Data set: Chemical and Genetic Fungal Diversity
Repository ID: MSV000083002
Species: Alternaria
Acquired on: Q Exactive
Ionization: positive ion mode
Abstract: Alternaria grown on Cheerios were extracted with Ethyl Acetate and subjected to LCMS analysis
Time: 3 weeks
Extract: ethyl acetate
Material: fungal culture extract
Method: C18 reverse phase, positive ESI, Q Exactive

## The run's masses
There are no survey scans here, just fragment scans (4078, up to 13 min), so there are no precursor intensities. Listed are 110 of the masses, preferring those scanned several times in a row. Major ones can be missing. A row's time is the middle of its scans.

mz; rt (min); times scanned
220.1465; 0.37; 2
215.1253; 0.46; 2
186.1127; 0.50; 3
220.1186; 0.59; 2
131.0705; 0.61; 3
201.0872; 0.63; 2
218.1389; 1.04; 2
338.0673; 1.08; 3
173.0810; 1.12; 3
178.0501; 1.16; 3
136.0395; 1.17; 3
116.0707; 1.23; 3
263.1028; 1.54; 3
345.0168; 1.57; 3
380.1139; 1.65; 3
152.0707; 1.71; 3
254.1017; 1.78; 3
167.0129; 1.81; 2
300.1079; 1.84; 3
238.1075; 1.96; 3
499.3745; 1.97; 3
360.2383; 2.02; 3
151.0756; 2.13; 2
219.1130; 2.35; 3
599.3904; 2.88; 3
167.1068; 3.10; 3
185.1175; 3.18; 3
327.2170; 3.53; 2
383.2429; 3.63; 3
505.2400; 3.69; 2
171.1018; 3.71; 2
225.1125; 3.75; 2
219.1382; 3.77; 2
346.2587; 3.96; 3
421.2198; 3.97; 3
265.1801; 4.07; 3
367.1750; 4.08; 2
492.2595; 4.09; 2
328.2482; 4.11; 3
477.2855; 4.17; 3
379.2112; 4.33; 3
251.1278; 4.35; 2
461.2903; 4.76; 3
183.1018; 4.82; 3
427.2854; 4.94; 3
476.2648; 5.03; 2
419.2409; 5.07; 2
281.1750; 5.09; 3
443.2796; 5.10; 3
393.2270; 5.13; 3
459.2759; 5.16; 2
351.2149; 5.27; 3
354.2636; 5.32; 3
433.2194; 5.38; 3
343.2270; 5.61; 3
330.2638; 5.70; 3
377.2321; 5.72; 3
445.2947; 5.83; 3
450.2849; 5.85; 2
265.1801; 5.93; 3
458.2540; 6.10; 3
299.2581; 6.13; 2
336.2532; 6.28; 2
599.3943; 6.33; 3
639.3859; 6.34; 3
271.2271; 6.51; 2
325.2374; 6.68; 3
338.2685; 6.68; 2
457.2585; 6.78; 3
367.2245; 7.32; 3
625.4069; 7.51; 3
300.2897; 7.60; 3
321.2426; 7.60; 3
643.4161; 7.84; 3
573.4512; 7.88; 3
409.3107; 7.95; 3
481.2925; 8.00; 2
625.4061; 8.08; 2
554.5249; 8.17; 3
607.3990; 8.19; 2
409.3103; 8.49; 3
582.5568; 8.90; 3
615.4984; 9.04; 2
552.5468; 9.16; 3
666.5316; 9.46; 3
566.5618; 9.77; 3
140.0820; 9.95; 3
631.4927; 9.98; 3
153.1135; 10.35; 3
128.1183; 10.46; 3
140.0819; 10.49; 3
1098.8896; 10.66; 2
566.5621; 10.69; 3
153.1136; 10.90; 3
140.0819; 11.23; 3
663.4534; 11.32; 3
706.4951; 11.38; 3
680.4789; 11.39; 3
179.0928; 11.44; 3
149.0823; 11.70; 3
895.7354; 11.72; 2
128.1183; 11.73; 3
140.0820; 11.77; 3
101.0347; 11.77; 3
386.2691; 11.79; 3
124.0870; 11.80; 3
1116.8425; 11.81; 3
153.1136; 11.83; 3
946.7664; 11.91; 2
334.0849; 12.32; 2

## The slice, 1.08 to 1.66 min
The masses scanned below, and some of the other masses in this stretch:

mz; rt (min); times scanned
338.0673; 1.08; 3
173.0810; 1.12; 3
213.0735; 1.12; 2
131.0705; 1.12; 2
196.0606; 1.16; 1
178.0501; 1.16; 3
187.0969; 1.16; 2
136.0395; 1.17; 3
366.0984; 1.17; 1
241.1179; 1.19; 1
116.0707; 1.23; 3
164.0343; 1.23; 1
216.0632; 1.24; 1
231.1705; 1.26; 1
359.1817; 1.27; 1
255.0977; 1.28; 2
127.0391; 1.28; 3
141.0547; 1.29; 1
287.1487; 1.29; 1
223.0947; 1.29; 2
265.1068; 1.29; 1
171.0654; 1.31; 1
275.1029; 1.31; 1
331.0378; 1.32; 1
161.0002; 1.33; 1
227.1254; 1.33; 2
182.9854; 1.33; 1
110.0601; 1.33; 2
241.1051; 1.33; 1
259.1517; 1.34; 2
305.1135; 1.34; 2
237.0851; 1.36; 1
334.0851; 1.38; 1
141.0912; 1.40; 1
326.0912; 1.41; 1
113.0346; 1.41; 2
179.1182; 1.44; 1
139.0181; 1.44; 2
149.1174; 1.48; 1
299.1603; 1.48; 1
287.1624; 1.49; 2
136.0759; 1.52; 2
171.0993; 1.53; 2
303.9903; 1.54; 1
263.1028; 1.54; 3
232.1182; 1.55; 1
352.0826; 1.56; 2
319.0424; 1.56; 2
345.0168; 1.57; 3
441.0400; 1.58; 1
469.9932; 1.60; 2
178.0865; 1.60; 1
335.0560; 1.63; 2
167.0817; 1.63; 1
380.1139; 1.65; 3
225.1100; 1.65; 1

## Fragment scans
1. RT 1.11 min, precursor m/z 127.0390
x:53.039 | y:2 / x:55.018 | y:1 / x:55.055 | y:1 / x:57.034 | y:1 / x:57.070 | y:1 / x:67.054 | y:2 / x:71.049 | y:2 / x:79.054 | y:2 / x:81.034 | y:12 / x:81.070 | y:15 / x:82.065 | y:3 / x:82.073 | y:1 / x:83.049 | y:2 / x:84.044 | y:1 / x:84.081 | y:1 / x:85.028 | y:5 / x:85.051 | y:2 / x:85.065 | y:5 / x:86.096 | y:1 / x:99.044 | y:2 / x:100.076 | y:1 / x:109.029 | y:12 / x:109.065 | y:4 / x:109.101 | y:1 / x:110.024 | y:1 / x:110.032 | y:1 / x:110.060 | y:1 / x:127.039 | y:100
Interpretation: Ion formula C6H7O3+; adduct and structure open.
Peaks: 53.039 = C4H5+ | 55.018 = C3H3O+ | 55.055 = C4H7+ | 57.034 = C3H5O+ | 71.049 = C4H7O+ | 81.034 = C5H5O+ | 83.049 = C5H7O+ | 85.028 = C4H5O2+ | 99.044 = C5H7O2+ | 109.029 = C6H5O2+ | 127.039 = C6H7O3+ precursor

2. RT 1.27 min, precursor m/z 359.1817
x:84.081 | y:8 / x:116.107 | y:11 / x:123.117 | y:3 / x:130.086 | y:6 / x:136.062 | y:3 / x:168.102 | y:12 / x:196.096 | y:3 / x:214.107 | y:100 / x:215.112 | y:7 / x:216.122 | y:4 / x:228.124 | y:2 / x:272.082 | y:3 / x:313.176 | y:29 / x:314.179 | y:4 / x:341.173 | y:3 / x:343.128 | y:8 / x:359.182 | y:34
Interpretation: Formula only (level 4): C16H26N2O7, [M+H]+.
Peaks: 84.081 = C5H10N+ | 116.107 = C6H14NO+ | 130.086 = C6H12NO2+ | 168.102 = C9H14NO2+ | 214.107 = C10H16NO4+ | 216.122 = C10H18NO4+ | 313.176 = C15H25N2O5+ | 359.182 = C16H27N2O7+ precursor

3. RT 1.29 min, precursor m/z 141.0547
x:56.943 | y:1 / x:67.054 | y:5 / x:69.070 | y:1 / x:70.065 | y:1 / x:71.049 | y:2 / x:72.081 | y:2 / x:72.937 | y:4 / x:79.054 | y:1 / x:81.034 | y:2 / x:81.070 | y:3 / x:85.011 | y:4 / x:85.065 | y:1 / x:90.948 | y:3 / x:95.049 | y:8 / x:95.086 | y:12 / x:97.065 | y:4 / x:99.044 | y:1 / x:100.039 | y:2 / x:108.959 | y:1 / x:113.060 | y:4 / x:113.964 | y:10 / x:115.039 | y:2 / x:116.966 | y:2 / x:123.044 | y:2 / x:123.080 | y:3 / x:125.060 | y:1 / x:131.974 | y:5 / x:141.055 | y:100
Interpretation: Tentative composition C7H9O3+.

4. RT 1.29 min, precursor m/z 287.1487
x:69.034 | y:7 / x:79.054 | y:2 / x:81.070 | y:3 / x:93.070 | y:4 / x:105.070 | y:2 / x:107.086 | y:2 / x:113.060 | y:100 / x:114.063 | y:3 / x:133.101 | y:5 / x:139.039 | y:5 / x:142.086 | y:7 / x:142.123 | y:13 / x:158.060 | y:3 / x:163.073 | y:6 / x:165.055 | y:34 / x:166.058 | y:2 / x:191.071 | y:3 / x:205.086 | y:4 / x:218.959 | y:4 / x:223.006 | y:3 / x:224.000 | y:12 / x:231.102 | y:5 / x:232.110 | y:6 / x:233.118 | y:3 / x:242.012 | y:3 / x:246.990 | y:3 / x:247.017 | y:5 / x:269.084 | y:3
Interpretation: Tentatively C=C(C)C(=O)OCCOCCOCCOC(=O)C(=C)C (C14H22O6, [M+H]+). A better scan would help confirm this.
Peaks: 69.034 = C4H5O+ | 93.070 = C7H9+ | 113.060 = C6H9O2+ | 139.039 = C7H7O3+
Chance of each structure for C14H22O6 [M+H]+: 0.65 C=C(C)C(=O)OCCOCCOCCOC(=O)C(=C)C | 0.35 none of these

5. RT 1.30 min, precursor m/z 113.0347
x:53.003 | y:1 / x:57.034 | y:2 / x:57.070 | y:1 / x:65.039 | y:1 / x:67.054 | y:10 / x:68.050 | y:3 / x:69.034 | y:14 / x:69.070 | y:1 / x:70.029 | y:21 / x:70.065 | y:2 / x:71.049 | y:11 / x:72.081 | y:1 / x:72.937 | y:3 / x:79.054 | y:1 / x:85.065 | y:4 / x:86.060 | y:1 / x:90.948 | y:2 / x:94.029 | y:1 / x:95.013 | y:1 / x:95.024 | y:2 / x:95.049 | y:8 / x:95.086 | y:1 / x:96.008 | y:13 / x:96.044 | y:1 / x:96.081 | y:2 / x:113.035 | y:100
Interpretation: Ion C4H5N2O2+, likely [M+H]+ of C4H4N2O2; structure open.

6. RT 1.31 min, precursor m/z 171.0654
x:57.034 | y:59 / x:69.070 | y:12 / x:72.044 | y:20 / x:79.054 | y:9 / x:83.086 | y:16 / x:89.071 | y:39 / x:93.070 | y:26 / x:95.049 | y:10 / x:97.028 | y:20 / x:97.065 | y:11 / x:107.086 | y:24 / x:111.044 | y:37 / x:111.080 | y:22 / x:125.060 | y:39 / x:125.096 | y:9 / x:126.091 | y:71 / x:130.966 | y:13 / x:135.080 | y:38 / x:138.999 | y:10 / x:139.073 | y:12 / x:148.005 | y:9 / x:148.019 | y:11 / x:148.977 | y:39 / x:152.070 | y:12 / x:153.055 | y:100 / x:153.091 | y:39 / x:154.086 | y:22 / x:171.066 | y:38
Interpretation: Ion C8H11O4+, likely [M+H]+ of C8H10O4; structure open.

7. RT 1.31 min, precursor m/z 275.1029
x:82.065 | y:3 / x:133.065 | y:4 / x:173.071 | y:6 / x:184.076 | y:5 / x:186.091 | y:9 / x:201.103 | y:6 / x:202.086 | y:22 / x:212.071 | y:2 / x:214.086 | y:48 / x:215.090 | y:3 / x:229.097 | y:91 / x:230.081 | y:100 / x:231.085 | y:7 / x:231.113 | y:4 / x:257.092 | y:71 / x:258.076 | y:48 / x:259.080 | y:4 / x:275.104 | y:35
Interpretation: Ion formula C14H15N2O4+; adduct and structure open.
Peaks: 133.065 = C9H9O+ | 173.071 = C10H9N2O+ | 184.076 = C12H10NO+ | 186.091 = C12H12NO+ | 201.103 = C12H13N2O+ | 202.086 = C12H12NO2+ | 214.086 = C13H12NO2+ | 229.097 = C13H13N2O2+ | 230.081 = C13H12NO3+ | 231.113 = C13H15N2O2+ | 257.092 = C14H13N2O3+ | 258.076 = C14H12NO4+ | 275.104 = C14H15N2O4+ precursor

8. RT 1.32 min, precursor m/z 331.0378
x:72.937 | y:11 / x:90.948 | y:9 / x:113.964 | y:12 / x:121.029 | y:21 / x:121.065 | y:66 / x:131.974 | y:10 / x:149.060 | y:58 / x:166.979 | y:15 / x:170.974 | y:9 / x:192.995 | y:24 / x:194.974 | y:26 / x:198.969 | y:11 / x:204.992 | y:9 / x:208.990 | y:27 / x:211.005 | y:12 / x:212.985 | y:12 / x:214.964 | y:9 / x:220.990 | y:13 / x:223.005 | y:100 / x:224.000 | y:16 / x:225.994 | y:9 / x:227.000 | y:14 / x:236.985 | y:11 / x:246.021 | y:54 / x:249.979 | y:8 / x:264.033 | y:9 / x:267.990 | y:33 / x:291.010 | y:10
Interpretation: Reads as metal adduct ion.

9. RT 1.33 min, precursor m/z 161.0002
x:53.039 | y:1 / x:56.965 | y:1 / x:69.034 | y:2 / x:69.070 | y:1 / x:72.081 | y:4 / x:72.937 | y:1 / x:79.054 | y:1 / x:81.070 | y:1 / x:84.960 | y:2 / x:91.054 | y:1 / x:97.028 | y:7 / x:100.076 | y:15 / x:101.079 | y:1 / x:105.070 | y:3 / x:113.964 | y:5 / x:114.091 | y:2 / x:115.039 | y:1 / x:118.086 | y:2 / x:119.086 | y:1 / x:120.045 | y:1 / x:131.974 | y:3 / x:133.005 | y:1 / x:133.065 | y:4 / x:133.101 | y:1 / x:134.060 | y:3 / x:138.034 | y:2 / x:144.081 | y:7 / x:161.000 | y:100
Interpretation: Small ions: 97.028 C5H5O2+, 69.034 C4H5O+, 53.039 C4H5+.

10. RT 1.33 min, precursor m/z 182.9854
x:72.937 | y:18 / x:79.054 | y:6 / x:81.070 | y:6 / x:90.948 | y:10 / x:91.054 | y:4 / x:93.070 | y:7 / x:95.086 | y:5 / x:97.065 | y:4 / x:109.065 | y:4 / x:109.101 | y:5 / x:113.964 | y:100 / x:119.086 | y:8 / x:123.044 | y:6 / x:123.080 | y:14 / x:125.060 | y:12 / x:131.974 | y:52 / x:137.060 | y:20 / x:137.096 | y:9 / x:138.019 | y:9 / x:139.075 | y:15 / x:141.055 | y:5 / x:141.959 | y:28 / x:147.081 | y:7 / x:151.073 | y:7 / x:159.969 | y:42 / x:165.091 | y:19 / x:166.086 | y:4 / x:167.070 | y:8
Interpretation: Probably not a sample metabolite as such: iron adduct ion, FeC5H7N2O2+. A better scan would help confirm this.

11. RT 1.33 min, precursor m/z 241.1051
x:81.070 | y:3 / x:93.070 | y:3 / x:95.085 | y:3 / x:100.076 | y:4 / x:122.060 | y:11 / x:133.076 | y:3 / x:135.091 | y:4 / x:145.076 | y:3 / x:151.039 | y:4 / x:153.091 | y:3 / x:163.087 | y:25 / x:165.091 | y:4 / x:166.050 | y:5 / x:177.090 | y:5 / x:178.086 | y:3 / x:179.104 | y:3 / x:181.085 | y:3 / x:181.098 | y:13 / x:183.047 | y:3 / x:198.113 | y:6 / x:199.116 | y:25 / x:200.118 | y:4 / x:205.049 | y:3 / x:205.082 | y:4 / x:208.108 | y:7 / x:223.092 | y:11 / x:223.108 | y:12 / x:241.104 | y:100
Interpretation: Tentative composition C10H18NaO5+. A better scan would help confirm this.

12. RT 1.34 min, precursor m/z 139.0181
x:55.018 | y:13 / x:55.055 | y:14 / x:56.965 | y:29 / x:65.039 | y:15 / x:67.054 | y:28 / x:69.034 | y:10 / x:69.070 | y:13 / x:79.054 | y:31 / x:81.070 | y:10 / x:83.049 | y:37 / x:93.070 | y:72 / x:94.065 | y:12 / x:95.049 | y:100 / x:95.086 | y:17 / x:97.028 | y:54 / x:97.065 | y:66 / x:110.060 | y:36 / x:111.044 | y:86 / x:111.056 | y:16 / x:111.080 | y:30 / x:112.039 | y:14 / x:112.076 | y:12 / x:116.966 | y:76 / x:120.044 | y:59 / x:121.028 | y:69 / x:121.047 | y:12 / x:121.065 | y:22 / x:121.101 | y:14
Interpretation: Small ions: 65.039 C5H5+.

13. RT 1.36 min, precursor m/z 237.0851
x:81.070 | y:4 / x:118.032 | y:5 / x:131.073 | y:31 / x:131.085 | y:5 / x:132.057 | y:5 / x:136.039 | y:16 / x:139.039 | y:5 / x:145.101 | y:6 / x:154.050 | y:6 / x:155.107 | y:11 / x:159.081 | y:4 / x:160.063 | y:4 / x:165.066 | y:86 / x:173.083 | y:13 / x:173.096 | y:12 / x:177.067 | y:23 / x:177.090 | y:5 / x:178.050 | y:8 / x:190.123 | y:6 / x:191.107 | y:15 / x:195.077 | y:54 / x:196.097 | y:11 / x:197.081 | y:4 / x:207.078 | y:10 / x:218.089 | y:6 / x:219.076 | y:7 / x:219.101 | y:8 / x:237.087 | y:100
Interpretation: Small ions: 154.050 C7H8NO3+, 139.039 C7H7O3+, 81.070 C6H9+.

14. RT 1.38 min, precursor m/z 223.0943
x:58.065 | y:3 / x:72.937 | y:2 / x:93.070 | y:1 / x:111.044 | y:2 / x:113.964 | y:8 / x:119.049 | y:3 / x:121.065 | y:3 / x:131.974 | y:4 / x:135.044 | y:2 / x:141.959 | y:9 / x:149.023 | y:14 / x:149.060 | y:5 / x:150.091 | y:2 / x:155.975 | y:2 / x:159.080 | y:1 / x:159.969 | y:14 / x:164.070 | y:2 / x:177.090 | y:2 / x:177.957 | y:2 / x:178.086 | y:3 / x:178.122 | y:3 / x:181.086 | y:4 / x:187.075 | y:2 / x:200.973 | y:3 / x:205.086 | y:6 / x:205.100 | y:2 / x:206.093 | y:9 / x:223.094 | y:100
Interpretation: Ion formula C10H16NaO4+; adduct and structure open. Another ion of the same compound would help confirm this.

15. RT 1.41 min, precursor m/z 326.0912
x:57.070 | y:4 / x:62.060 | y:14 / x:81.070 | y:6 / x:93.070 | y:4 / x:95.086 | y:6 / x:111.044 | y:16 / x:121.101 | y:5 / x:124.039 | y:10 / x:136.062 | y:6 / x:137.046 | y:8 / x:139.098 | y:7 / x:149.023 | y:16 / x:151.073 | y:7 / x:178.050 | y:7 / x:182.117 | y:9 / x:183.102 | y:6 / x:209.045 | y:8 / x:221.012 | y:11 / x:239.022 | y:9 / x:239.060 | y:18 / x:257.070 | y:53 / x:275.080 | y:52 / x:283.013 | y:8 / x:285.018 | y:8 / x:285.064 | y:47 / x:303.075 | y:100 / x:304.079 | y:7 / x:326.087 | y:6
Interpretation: Small ions: 139.098 C6H11N4+, 137.046 C5H5N4O+, 136.062 C5H6N5+, 124.039 C6H6NO2+, 111.044 C6H7O2+, 95.086 C7H11+, 81.070 C6H9+, 62.060 C2H8NO+.

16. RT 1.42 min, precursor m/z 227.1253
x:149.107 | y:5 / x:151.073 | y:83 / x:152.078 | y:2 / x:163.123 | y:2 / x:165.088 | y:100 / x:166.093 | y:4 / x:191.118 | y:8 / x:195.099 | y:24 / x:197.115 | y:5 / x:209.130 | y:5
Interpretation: Tentative formulas, best first: C10H20NaO4+, score 0.09. Losses from the precursor: CH4O to 195.099.

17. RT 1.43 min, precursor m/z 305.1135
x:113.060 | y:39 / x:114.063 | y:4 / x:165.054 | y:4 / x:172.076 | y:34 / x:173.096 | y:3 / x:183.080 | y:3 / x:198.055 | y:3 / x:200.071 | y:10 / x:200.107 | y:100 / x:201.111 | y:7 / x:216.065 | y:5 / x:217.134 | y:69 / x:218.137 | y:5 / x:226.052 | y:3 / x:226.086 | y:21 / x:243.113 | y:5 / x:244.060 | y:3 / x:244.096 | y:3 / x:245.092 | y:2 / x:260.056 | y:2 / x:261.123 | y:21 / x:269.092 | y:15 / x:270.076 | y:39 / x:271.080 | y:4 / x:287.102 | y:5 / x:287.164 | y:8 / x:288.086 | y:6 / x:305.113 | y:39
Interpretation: Ion formula C15H17N2O5+; adduct and structure open.
Peaks: 113.060 = C6H9O2+ | 172.076 = C11H10NO+ | 200.071 = C12H10NO2+ | 200.107 = C13H14NO+ | 216.065 = C12H10NO3+ | 217.134 = C13H17N2O+ | 226.086 = C14H12NO2+ | 243.113 = C14H15N2O2+ | 261.123 = C14H17N2O3+ | 269.092 = C15H13N2O3+ | 270.076 = C15H12NO4+ | 287.102 = C15H15N2O4+ | 288.086 = C15H14NO5+ | 305.113 = C15H17N2O5+ precursor

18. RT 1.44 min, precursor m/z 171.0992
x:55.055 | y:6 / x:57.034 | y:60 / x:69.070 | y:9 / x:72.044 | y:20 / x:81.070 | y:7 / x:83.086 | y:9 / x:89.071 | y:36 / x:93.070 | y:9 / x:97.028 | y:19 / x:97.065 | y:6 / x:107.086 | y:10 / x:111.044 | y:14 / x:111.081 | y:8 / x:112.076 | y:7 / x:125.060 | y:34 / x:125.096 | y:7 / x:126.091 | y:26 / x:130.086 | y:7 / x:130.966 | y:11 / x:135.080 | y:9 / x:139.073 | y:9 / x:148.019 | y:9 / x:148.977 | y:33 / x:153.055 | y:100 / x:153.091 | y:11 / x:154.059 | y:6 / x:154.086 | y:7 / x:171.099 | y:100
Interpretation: Tentative composition C5H11N6O+. The call may need more than this one scan.

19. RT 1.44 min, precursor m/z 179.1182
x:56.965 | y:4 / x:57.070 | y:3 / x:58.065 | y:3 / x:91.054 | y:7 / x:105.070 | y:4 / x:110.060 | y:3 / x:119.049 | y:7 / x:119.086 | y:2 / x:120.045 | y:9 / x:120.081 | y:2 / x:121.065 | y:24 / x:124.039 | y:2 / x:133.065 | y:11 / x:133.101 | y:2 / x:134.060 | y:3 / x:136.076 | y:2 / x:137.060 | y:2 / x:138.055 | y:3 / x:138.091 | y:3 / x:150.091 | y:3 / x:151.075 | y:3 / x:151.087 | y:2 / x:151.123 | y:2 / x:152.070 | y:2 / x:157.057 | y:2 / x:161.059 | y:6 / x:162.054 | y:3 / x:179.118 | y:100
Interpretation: Tentative composition C10H15N2O+. Another ion of the same compound would help confirm this.
Peaks: 57.070 = C4H9+ | 58.065 = C3H8N+ | 91.054 = C7H7+ | 105.070 = C8H9+ | 110.060 = C6H8NO+ | 119.049 = C8H7O+ | 119.086 = C9H11+ | 120.045 = C7H6NO+ | 120.081 = C8H10N+ | 121.065 = C8H9O+ | 133.065 = C9H9O+ | 134.060 = C8H8NO+ | 136.076 = C8H10NO+ | 138.091 = C8H12NO+ | 150.091 = C9H12NO+ | 151.087 = C8H11N2O+ | 151.123 = C9H15N2+ | 179.118 = C10H15N2O+ precursor

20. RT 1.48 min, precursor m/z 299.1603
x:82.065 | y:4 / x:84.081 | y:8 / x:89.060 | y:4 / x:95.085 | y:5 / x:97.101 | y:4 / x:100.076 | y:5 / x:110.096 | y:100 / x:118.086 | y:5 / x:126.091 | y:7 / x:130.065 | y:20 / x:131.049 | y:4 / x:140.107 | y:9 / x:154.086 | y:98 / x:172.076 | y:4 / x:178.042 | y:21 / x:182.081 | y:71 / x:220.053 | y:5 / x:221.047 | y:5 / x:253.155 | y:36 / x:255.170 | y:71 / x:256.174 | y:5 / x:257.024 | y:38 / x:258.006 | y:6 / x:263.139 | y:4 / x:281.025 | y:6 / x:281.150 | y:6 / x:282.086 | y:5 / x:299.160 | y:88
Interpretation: Ion C14H23N2O5+, likely [M+H]+ of C14H22N2O5; structure open.
Peaks: 82.065 = C5H8N+ | 84.081 = C5H10N+ | 89.060 = C4H9O2+ | 95.085 = C7H11+ | 97.101 = C7H13+ | 100.076 = C5H10NO+ | 110.096 = C7H12N+ | 118.086 = C5H12NO2+ | 126.091 = C7H12NO+ | 130.065 = C9H8N+ | 131.049 = C9H7O+ | 140.107 = C8H14NO+ | 154.086 = C8H12NO2+ | 172.076 = C11H10NO+ | 182.081 = C9H12NO3+ | 253.155 = C13H21N2O3+ | 255.170 = C13H23N2O3+ | 263.139 = C14H19N2O3+ | 281.150 = C14H21N2O4+ | 299.160 = C14H23N2O5+ precursor

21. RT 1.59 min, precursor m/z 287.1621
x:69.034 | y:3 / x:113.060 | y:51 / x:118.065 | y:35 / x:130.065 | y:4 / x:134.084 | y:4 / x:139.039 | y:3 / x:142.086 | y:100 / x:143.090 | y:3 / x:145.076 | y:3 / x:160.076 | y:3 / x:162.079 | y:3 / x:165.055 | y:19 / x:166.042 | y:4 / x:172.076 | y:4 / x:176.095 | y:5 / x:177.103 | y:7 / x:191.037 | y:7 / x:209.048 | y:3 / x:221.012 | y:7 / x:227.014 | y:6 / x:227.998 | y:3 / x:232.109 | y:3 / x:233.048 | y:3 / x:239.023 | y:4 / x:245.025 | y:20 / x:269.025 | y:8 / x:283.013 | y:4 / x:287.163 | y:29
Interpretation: Small ions: 142.086 C7H12NO2+, 113.060 C6H9O2+.

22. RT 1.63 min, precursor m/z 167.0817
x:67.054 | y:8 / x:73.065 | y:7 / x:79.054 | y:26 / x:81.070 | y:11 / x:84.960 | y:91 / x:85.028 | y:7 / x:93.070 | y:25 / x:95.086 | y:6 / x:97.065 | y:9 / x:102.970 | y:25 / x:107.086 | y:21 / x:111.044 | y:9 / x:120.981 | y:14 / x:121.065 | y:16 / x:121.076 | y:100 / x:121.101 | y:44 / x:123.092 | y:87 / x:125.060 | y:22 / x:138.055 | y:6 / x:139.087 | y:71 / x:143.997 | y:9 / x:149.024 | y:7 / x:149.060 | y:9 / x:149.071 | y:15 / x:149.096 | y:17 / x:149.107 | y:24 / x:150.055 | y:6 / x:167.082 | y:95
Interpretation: Ion C8H11N2O2+, likely [M+H]+ of C8H10N2O2; structure open.
Peaks: 67.054 = C5H7+ | 73.065 = C4H9O+ | 79.054 = C6H7+ | 81.070 = C6H9+ | 85.028 = C4H5O2+ | 93.070 = C7H9+ | 95.086 = C7H11+ | 97.065 = C6H9O+ | 111.044 = C6H7O2+ | 121.076 = C7H9N2+ | 123.092 = C7H11N2+ | 125.060 = C7H9O2+ | 138.055 = C7H8NO2+ | 139.087 = C7H11N2O+ | 149.071 = C8H9N2O+ | 150.055 = C8H8NO2+ | 167.082 = C8H11N2O2+ precursor

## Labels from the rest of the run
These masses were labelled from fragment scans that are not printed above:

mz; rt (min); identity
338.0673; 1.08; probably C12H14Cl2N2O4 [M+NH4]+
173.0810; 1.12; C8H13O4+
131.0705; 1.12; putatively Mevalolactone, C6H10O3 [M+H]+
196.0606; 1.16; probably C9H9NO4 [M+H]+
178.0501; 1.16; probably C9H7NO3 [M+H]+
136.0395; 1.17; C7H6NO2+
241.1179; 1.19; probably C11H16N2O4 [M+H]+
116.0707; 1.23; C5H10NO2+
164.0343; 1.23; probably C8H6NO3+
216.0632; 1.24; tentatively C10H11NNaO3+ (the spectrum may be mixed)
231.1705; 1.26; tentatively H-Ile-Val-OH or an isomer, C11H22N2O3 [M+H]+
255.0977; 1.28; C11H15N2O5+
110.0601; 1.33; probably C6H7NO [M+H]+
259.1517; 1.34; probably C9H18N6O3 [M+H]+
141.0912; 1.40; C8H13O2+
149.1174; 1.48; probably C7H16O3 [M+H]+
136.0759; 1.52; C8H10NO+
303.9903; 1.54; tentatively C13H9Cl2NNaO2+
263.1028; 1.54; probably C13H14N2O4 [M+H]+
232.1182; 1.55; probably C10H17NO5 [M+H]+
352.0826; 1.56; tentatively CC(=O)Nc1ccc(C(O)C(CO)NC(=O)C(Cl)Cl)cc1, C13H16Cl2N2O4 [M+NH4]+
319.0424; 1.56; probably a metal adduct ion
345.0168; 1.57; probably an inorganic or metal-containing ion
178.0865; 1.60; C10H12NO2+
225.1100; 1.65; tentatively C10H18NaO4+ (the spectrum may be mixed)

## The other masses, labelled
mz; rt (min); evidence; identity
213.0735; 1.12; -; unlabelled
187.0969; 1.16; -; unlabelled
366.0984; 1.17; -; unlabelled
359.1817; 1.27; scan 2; probably C16H26N2O7 [M+H]+
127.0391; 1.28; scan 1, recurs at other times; C6H7O3+ (perhaps background, or a peak's tail)
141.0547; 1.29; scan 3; tentatively C7H9O3+
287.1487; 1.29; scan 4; tentatively C=C(C)C(=O)OCCOCCOCCOC(=O)C(=C)C, C14H22O6 [M+H]+, usually a lab contaminant
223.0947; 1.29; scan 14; probably C10H16NaO4+
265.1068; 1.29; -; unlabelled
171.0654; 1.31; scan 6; probably C8H10O4 [M+H]+
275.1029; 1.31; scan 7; C14H15N2O4+
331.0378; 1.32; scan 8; probably a metal adduct ion
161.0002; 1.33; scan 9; unlabelled
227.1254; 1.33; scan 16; unlabelled
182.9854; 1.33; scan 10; probably an iron adduct ion
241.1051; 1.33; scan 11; tentatively C10H18NaO5+
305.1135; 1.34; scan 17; C15H17N2O5+
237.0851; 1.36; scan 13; unlabelled
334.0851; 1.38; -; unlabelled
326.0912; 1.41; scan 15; unlabelled
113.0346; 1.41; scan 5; probably C4H4N2O2 [M+H]+
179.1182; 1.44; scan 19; tentatively C10H15N2O+
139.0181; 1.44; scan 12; unlabelled
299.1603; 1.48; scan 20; probably C14H22N2O5 [M+H]+
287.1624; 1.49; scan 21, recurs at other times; unlabelled (perhaps background, or a peak's tail)
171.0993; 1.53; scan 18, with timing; tentatively C5H11N6O+, though it may just be [M+Na]+ of the molecule that gives 149.1174 (C7H16O3)
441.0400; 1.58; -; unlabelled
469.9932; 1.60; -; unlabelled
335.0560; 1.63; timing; probably [M+H]+ of the molecule that gives 352.0826 (tentatively CC(=O)Nc1ccc(C(O)C(CO)NC(=O)C(Cl)Cl)cc1)
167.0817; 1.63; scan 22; probably C8H10N2O2 [M+H]+
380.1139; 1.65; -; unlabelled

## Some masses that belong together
- At 1.56 min, 2 masses probably come from one molecule, tentatively CC(=O)Nc1ccc(C(O)C(CO)NC(=O)C(Cl)Cl)cc1 (C13H16Cl2N2O4): 352.0826 [M+NH4]+ and 335.0560 [M+H]+.